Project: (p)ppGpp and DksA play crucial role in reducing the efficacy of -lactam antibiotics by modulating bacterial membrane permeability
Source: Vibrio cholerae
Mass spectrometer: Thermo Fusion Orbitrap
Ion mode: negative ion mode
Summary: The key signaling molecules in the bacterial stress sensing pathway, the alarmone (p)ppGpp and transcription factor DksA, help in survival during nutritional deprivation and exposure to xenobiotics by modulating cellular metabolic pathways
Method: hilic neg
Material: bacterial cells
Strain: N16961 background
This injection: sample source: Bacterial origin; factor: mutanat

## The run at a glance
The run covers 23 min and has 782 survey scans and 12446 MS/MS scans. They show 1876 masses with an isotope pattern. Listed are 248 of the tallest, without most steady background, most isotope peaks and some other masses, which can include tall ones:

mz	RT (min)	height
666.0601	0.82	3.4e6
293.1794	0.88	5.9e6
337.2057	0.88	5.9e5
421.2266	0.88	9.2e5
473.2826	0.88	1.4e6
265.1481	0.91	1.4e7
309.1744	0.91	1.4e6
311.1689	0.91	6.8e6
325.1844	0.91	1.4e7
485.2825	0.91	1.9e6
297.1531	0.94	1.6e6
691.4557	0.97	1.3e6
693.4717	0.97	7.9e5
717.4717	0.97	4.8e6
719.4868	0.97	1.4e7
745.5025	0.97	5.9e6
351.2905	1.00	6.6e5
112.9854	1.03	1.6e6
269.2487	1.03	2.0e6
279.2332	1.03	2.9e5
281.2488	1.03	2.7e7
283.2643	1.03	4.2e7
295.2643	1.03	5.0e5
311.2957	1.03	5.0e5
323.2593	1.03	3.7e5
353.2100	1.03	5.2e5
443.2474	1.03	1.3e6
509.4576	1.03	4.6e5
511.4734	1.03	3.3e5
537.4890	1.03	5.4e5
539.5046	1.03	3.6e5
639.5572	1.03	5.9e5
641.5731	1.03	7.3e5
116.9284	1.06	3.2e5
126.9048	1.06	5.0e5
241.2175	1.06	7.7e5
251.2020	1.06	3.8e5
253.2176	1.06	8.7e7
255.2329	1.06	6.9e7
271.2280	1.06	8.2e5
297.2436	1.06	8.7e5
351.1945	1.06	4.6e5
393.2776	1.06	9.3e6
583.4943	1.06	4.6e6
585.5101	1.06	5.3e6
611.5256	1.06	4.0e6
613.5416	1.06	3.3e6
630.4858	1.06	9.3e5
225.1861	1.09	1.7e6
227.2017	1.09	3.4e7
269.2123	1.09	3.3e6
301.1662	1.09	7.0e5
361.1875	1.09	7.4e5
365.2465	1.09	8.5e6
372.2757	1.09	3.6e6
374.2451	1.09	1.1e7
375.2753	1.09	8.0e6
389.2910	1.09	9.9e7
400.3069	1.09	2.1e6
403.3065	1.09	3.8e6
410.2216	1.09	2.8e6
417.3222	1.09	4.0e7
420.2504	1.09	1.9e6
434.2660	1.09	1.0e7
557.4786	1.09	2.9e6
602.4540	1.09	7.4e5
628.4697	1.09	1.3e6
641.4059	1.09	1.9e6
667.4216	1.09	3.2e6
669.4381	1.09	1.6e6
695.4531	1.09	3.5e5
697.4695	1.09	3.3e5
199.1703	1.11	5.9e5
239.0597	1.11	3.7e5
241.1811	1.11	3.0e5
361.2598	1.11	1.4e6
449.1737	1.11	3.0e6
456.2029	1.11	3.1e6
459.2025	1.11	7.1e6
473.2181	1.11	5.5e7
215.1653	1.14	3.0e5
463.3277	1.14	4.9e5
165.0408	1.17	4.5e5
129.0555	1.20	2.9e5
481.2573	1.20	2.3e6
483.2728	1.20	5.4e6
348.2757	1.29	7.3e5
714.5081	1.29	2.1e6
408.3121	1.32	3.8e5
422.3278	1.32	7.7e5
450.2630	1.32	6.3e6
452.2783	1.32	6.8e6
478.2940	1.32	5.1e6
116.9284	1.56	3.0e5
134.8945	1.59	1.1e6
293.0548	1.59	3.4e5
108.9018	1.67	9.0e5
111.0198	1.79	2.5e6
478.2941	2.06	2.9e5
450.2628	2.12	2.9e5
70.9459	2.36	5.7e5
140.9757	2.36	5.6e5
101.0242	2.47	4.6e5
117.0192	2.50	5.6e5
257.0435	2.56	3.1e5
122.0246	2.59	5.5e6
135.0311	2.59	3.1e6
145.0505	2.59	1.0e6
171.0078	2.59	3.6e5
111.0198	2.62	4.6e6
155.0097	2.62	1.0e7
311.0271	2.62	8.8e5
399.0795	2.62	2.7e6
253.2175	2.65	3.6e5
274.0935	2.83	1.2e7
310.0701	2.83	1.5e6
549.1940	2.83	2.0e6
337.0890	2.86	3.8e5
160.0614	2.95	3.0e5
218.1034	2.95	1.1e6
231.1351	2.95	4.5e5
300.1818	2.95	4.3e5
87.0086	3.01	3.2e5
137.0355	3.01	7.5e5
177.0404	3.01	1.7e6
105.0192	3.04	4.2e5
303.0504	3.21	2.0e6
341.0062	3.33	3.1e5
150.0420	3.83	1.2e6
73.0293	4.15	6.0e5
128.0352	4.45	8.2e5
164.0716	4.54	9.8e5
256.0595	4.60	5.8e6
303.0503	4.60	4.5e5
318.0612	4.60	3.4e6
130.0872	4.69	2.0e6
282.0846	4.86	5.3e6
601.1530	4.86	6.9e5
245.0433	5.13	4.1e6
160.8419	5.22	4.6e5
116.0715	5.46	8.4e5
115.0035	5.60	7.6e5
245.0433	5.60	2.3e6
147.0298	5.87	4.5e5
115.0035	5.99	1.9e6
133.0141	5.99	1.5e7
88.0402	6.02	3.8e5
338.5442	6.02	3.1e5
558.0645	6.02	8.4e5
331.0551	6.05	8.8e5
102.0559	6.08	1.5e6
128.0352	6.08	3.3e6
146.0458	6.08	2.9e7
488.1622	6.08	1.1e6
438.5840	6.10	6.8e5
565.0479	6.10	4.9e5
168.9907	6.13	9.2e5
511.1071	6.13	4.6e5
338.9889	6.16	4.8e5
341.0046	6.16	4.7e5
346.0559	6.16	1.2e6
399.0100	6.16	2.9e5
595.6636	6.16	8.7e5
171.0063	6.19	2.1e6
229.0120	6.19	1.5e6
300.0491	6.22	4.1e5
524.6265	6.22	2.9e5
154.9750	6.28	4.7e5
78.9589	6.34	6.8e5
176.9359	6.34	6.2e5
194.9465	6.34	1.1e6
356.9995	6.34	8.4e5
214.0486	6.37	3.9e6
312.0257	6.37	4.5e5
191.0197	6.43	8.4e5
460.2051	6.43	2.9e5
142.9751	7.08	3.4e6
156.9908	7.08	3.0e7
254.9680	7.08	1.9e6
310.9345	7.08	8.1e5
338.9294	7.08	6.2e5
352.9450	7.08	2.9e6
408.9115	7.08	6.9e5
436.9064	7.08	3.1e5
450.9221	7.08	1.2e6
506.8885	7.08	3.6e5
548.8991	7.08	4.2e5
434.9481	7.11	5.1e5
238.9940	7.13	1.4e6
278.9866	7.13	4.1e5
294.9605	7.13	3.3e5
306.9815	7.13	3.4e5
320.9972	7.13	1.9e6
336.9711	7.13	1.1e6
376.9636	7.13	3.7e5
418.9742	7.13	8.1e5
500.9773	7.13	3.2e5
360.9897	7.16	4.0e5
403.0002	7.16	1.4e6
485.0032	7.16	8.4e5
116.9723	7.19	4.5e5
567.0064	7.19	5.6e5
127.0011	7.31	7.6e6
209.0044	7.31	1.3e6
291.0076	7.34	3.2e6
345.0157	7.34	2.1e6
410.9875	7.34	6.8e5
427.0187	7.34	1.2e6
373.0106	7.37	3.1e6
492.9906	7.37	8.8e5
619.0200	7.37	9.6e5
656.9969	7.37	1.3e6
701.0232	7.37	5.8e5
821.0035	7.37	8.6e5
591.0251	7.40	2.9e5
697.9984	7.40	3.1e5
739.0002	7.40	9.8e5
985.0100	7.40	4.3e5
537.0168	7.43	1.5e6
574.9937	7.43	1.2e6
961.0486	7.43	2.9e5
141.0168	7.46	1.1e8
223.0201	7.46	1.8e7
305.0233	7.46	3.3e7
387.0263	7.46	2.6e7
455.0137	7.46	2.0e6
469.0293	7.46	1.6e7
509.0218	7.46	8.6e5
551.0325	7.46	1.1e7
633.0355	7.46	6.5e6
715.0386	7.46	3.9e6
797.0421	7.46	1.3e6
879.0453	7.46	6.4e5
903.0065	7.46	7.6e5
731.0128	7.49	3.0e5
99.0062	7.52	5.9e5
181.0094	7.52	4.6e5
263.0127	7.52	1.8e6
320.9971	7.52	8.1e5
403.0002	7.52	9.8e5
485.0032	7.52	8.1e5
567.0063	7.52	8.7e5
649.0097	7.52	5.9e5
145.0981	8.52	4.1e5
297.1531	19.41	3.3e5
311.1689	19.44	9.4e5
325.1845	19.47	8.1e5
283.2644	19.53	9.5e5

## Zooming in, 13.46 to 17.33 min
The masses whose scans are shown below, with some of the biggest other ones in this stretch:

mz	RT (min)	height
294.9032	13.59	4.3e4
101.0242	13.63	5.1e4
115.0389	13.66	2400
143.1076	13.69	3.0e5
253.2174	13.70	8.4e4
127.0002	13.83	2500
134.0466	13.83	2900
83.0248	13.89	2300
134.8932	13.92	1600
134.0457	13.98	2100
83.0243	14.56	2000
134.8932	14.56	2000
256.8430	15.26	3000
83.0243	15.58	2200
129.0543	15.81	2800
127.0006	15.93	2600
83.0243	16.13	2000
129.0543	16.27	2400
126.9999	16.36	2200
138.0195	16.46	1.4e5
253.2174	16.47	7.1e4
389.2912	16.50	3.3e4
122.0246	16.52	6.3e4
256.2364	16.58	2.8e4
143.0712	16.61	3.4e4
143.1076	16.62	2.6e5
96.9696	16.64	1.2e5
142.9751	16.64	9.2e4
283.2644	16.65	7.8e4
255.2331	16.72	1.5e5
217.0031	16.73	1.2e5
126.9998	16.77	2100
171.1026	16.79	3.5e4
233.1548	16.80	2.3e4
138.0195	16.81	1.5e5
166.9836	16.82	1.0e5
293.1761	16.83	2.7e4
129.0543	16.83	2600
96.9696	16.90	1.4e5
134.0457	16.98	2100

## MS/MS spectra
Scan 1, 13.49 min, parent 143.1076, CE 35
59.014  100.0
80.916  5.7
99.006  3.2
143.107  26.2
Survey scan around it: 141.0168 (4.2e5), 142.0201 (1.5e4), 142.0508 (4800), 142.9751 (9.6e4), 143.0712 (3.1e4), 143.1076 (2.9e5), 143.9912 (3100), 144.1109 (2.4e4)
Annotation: C8H15O2-; most likely C8H16O2 as [M-H]-. No structure assigned. Estimated probability 0.79.
Annotated peaks: m/z 143.107 precursor; m/z 59.014 C2H3O2- (loss of C6H12)
Possible structures for C8H16O2 [M-H]- (probability): octanoate, CCCCCCCC(=O)O (33%); Hexyl acetate, CCCCCCOC(C)=O (4%); none of these (63%)

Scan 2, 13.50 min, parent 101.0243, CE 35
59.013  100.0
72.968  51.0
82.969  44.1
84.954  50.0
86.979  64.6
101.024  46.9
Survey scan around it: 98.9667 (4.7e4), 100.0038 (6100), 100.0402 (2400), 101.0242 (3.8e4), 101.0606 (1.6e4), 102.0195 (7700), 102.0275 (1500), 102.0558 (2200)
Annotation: Composition C4H5O3-; not identified further. Some main peaks are unassigned, so the spectrum may be mixed.

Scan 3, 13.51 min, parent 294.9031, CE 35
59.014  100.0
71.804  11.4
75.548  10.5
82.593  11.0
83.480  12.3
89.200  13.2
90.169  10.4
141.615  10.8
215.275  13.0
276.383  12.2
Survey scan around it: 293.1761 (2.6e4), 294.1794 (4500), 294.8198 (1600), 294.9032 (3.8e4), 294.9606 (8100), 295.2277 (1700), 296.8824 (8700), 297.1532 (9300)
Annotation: Likely salt cluster ion: C4H6O8ClK2-. A better scan would help confirm this. Estimated probability 0.95.

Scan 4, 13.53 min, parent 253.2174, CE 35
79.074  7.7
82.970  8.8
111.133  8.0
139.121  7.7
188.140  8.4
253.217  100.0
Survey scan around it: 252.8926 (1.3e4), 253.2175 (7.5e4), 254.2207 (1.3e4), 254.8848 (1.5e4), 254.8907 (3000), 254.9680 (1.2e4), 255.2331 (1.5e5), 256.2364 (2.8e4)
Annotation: Best ion formula, uncertain: C16H29O2-.

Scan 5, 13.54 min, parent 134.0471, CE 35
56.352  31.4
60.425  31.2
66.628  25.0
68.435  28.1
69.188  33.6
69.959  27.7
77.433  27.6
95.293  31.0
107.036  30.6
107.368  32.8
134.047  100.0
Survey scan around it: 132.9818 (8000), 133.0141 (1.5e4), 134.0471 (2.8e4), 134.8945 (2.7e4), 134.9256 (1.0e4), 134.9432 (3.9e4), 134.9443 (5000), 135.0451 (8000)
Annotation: Composition C5H4N5-; not identified further. A better scan would help confirm this. Some main peaks are unassigned, so the spectrum may be mixed.

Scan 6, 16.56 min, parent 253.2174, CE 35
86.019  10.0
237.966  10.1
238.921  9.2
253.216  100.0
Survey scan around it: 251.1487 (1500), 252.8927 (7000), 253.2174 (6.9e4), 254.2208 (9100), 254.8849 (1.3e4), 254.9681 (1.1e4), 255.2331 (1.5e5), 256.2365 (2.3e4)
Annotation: Best ion formula, uncertain: C16H29O2-.

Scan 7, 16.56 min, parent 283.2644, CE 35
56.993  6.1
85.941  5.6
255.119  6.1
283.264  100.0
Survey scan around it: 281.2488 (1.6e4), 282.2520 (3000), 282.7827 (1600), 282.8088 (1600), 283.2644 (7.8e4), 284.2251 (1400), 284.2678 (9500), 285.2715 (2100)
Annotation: Best ion formula, uncertain: C18H35O2-.

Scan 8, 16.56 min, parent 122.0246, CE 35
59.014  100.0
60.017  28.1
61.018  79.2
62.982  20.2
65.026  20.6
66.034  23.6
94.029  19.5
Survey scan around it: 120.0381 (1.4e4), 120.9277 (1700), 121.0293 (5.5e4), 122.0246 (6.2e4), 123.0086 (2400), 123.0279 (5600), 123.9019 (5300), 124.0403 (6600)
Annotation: C6H4NO2-; most likely C6H5NO2 as [M-H]-. No structure assigned.

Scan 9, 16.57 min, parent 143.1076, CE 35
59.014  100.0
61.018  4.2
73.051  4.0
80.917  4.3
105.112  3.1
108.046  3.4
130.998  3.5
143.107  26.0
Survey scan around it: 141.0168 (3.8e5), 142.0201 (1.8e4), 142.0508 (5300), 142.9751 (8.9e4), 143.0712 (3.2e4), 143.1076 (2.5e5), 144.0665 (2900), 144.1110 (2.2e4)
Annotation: C8H15O2-; most likely C8H16O2 as [M-H]-. No structure assigned. A better scan would help confirm this. Estimated probability 0.75.
Annotated peaks: m/z 143.107 precursor; m/z 59.014 C2H3O2- (loss of C6H12)
Possible structures for C8H16O2 [M-H]- (probability): Hexyl acetate, CCCCCCOC(C)=O (22%); none of these (78%)

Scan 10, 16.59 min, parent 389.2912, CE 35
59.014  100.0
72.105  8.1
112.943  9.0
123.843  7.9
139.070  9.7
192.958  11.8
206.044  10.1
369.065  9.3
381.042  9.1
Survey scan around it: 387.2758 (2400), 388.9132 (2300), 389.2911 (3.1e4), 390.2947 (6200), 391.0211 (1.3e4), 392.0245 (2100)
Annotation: Best ion formula, uncertain: C21H41O6-. Estimated probability 0.71.
Annotated peaks: m/z 59.014 C2H3O2-

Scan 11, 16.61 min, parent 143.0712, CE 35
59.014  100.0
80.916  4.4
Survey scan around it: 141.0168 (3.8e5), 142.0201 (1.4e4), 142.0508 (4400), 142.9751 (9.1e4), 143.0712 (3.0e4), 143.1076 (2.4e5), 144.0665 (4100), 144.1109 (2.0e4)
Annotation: C7H11O3-; most likely C7H12O3 as [M-H]-. No structure assigned. Estimated probability 0.74. The spectrum may be mixed.
Annotated peaks: m/z 59.014 C2H3O2- (loss of C5H8O)

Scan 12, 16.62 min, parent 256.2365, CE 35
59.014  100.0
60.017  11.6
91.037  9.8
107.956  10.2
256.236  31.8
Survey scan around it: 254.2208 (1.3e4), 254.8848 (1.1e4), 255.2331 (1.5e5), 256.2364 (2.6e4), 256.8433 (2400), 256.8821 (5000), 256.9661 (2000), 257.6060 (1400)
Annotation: Composition C16H31O2-; not identified further. The selected precursor is its M+1 isotope peak. Estimated probability 0.98.

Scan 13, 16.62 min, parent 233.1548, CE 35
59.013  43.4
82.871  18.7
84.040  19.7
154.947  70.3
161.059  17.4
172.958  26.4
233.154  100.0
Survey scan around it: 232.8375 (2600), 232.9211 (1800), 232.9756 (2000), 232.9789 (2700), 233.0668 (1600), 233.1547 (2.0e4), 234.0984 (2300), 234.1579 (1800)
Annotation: Best ion formula, uncertain: C15H21O2-.

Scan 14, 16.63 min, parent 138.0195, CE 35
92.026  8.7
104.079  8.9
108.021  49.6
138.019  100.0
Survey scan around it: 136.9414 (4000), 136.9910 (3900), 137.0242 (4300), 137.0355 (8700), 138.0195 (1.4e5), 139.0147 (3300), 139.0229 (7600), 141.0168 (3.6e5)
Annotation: Composition C6H4NO3-; not identified further.

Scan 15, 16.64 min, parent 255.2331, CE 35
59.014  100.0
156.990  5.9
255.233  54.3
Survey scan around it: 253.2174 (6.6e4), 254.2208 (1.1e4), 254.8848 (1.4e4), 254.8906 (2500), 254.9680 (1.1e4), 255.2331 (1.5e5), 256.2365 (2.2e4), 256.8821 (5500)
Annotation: C16H31O2-; most likely C16H32O2 as [M-H]-. No structure assigned. Estimated probability 0.73.
Annotated peaks: m/z 255.233 precursor; m/z 59.014 C2H3O2-
Possible structures for C16H32O2 [M-H]- (probability): Tetradecyl acetate, CCCCCCCCCCCCCCOC(C)=O (25%); tetradecan-2-yl acetate, CCCCCCCCCCCCC(C)OC(C)=O (4%); none of these (71%)

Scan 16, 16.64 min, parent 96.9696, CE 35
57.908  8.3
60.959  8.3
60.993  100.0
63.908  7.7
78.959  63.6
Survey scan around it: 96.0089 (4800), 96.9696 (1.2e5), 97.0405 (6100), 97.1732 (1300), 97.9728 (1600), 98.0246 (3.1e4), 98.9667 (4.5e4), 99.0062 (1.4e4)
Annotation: Composition CH2ClO3-; not identified further. A better scan would help confirm this. Estimated probability 0.93.
Annotated peaks: m/z 78.959 CClO2- (loss of H2O); m/z 60.993 CHO3- (loss of HCl)

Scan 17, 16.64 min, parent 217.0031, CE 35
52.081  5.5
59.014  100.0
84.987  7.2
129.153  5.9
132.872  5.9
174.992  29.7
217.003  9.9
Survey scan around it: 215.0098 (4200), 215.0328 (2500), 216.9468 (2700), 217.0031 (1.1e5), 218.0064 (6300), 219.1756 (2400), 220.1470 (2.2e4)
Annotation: Precursor loses C2H2O to 174.992. Ranked ion formulas (unconfirmed): C4H11O6P2-, score 0.20.

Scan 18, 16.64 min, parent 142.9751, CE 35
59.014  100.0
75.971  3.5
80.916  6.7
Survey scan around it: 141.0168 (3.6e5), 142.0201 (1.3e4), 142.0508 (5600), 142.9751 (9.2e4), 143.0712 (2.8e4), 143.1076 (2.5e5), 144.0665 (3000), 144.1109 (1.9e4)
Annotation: Best ion formula, uncertain: C2H4ClO5-. Another ion of the same compound would help confirm this. Estimated probability 0.77. The spectrum may be mixed.

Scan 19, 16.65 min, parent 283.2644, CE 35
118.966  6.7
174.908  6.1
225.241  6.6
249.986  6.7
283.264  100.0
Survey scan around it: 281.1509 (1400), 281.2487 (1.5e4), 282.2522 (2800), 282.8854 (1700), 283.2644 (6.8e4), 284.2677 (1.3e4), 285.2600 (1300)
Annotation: Best ion formula, uncertain: C18H35O2-.

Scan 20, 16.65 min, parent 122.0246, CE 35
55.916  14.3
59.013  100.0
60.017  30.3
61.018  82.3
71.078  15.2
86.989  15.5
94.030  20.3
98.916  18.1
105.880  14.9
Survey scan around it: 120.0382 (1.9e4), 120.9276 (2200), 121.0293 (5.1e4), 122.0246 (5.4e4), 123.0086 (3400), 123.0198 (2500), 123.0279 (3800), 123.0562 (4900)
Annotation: C6H4NO2-; most likely C6H5NO2 as [M-H]-. No structure assigned.

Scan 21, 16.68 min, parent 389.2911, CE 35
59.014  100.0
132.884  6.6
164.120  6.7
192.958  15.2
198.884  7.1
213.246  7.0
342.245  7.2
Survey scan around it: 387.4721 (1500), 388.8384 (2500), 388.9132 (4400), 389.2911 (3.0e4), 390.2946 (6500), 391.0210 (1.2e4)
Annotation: Best ion formula, uncertain: C21H41O6-. Estimated probability 0.65.
Annotated peaks: m/z 59.014 C2H3O2-

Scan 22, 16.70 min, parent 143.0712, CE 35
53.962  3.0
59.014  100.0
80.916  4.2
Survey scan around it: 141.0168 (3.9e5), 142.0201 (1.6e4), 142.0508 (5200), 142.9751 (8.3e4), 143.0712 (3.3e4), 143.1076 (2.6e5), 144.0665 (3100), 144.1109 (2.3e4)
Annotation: C7H11O3-; most likely C7H12O3 as [M-H]-. No structure assigned. Estimated probability 0.82. The spectrum may be mixed.
Annotated peaks: m/z 59.014 C2H3O2- (loss of C5H8O)

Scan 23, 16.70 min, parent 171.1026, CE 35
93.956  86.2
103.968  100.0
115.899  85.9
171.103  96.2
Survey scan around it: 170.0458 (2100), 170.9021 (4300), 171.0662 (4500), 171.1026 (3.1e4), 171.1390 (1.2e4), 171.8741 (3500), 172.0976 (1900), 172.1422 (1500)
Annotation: Composition C9H15O3-; not identified further. Some main peaks are unassigned, so the spectrum may be mixed.

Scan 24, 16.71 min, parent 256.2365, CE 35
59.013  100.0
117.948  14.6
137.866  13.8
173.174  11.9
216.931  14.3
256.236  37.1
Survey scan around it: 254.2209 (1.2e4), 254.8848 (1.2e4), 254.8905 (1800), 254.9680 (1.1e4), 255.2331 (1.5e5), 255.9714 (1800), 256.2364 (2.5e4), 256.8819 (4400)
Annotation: Composition C16H31O2-; not identified further. The selected precursor is its M+1 isotope peak. Estimated probability 0.97.

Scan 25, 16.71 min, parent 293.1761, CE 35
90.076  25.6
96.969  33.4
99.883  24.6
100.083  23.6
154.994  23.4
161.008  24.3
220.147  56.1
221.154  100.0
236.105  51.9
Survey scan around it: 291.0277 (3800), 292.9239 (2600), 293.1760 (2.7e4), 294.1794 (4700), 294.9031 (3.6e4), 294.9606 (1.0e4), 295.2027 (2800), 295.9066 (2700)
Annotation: Composition C17H25O4-; not identified further. A better scan would help confirm this. Estimated probability 0.98.
Annotated peaks: m/z 236.105 C13H16O4-•; m/z 221.154 C14H21O2- (loss of C3H4O2); m/z 220.147 C14H20O2-•

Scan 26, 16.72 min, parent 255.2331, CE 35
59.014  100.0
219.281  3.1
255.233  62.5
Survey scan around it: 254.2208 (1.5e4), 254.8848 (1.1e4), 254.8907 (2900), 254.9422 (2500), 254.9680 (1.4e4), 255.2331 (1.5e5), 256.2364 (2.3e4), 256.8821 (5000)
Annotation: C16H31O2-; most likely C16H32O2 as [M-H]-. No structure assigned. Estimated probability 0.71.
Annotated peaks: m/z 255.233 precursor; m/z 59.014 C2H3O2-
Possible structures for C16H32O2 [M-H]- (probability): Tetradecyl acetate, CCCCCCCCCCCCCCOC(C)=O (14%); tetradecan-2-yl acetate, CCCCCCCCCCCCC(C)OC(C)=O (4%); tetradecan-5-yl acetate, CCCCCCCCCC(CCCC)OC(C)=O (3%); tetradecan-6-yl acetate, CCCCCCCCC(CCCCC)OC(C)=O (3%); none of these (76%)

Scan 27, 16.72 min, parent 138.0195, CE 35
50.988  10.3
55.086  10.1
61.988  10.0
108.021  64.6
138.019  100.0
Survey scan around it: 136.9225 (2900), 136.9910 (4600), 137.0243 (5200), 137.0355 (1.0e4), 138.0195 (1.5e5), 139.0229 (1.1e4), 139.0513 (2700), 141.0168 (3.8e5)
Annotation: Composition C6H4NO3-; not identified further.

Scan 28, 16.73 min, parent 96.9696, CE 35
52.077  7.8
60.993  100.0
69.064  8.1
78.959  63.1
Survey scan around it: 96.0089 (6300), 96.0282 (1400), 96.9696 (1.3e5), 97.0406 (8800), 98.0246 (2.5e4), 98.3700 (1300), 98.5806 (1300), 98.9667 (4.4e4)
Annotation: Best ion formula, uncertain: CH2ClO3-. A better scan would help confirm this. Estimated probability 0.89.
Annotated peaks: m/z 78.959 CClO2- (loss of H2O); m/z 60.993 CHO3- (loss of HCl)

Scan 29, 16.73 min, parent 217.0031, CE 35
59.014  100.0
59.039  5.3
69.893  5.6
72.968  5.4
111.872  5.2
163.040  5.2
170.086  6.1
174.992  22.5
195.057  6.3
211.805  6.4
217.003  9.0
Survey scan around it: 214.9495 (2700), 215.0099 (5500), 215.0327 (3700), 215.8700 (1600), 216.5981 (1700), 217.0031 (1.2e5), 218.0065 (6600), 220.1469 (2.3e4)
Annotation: Precursor loses C2H2O to 174.992. Ranked ion formulas (unconfirmed): C4H11O6P2-, score 0.22.

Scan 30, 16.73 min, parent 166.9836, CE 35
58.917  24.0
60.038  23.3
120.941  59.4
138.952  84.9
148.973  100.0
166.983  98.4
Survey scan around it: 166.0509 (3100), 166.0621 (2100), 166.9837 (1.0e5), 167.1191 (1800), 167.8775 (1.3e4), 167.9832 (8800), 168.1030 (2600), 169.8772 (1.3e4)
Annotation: Reads as inorganic or metal-containing ion. Estimated probability 0.65.

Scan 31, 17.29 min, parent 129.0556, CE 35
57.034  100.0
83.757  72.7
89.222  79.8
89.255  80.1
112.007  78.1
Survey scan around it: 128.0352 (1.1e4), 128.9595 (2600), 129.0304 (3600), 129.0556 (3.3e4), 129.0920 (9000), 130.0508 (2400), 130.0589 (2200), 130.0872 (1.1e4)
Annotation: Composition C6H9O3-; not identified further. A better scan would help confirm this. Some main peaks are unassigned, so the spectrum may be mixed.

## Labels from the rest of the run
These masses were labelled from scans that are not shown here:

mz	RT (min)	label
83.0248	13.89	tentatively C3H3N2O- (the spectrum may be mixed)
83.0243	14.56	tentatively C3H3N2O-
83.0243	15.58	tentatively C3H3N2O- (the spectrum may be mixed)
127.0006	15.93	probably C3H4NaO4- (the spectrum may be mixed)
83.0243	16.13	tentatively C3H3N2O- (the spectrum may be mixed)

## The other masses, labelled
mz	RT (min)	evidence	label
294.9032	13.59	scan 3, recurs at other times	probably a salt cluster ion (perhaps background, or a peak's tail)
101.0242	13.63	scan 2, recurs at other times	probably C4H5O3- (the spectrum may be mixed) (perhaps background, or a peak's tail)
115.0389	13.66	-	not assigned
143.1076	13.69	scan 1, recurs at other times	probably C8H16O2 [M-H]- (perhaps background, or a peak's tail)
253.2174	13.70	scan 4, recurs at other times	tentatively C16H29O2- (perhaps background, or a peak's tail)
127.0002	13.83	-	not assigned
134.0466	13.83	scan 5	probably C5H4N5- (the spectrum may be mixed)
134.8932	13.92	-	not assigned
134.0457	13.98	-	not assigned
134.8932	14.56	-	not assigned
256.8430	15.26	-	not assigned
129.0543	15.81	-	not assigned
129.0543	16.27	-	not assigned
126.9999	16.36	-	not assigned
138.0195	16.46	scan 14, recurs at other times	probably C6H4NO3- (perhaps background, or a peak's tail)
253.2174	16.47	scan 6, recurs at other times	tentatively C16H29O2- (perhaps background, or a peak's tail)
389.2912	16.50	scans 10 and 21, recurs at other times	tentatively C21H41O6- (perhaps background, or a peak's tail)
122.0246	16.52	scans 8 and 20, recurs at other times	probably C6H5NO2 [M-H]- (perhaps background, or a peak's tail)
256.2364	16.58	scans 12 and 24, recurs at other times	perhaps an isotope peak of C16H31O2- (perhaps background, or a peak's tail)
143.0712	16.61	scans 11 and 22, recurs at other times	probably C7H12O3 [M-H]- (the spectrum may be mixed) (perhaps background, or a peak's tail)
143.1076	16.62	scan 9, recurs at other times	probably C8H16O2 [M-H]- (perhaps background, or a peak's tail)
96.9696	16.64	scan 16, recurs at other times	probably CH2ClO3- (perhaps background, or a peak's tail)
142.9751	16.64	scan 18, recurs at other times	tentatively C2H4ClO5- (the spectrum may be mixed) (perhaps background, or a peak's tail)
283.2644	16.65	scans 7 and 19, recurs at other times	tentatively C18H35O2- (perhaps background, or a peak's tail)
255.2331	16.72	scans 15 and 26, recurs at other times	probably C16H32O2 [M-H]- (perhaps background, or a peak's tail)
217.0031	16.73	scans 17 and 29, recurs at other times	not assigned (perhaps background, or a peak's tail)
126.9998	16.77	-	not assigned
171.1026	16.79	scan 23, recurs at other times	probably C9H15O3- (the spectrum may be mixed) (perhaps background, or a peak's tail)
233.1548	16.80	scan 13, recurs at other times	tentatively C15H21O2- (perhaps background, or a peak's tail)
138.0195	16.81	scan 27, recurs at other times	probably C6H4NO3- (perhaps background, or a peak's tail)
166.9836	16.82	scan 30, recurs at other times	probably an inorganic or metal-containing ion (perhaps background, or a peak's tail)
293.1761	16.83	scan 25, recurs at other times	probably C17H25O4- (perhaps background, or a peak's tail)
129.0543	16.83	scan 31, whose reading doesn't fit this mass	not assigned
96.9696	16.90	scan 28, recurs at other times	tentatively CH2ClO3- (perhaps background, or a peak's tail)
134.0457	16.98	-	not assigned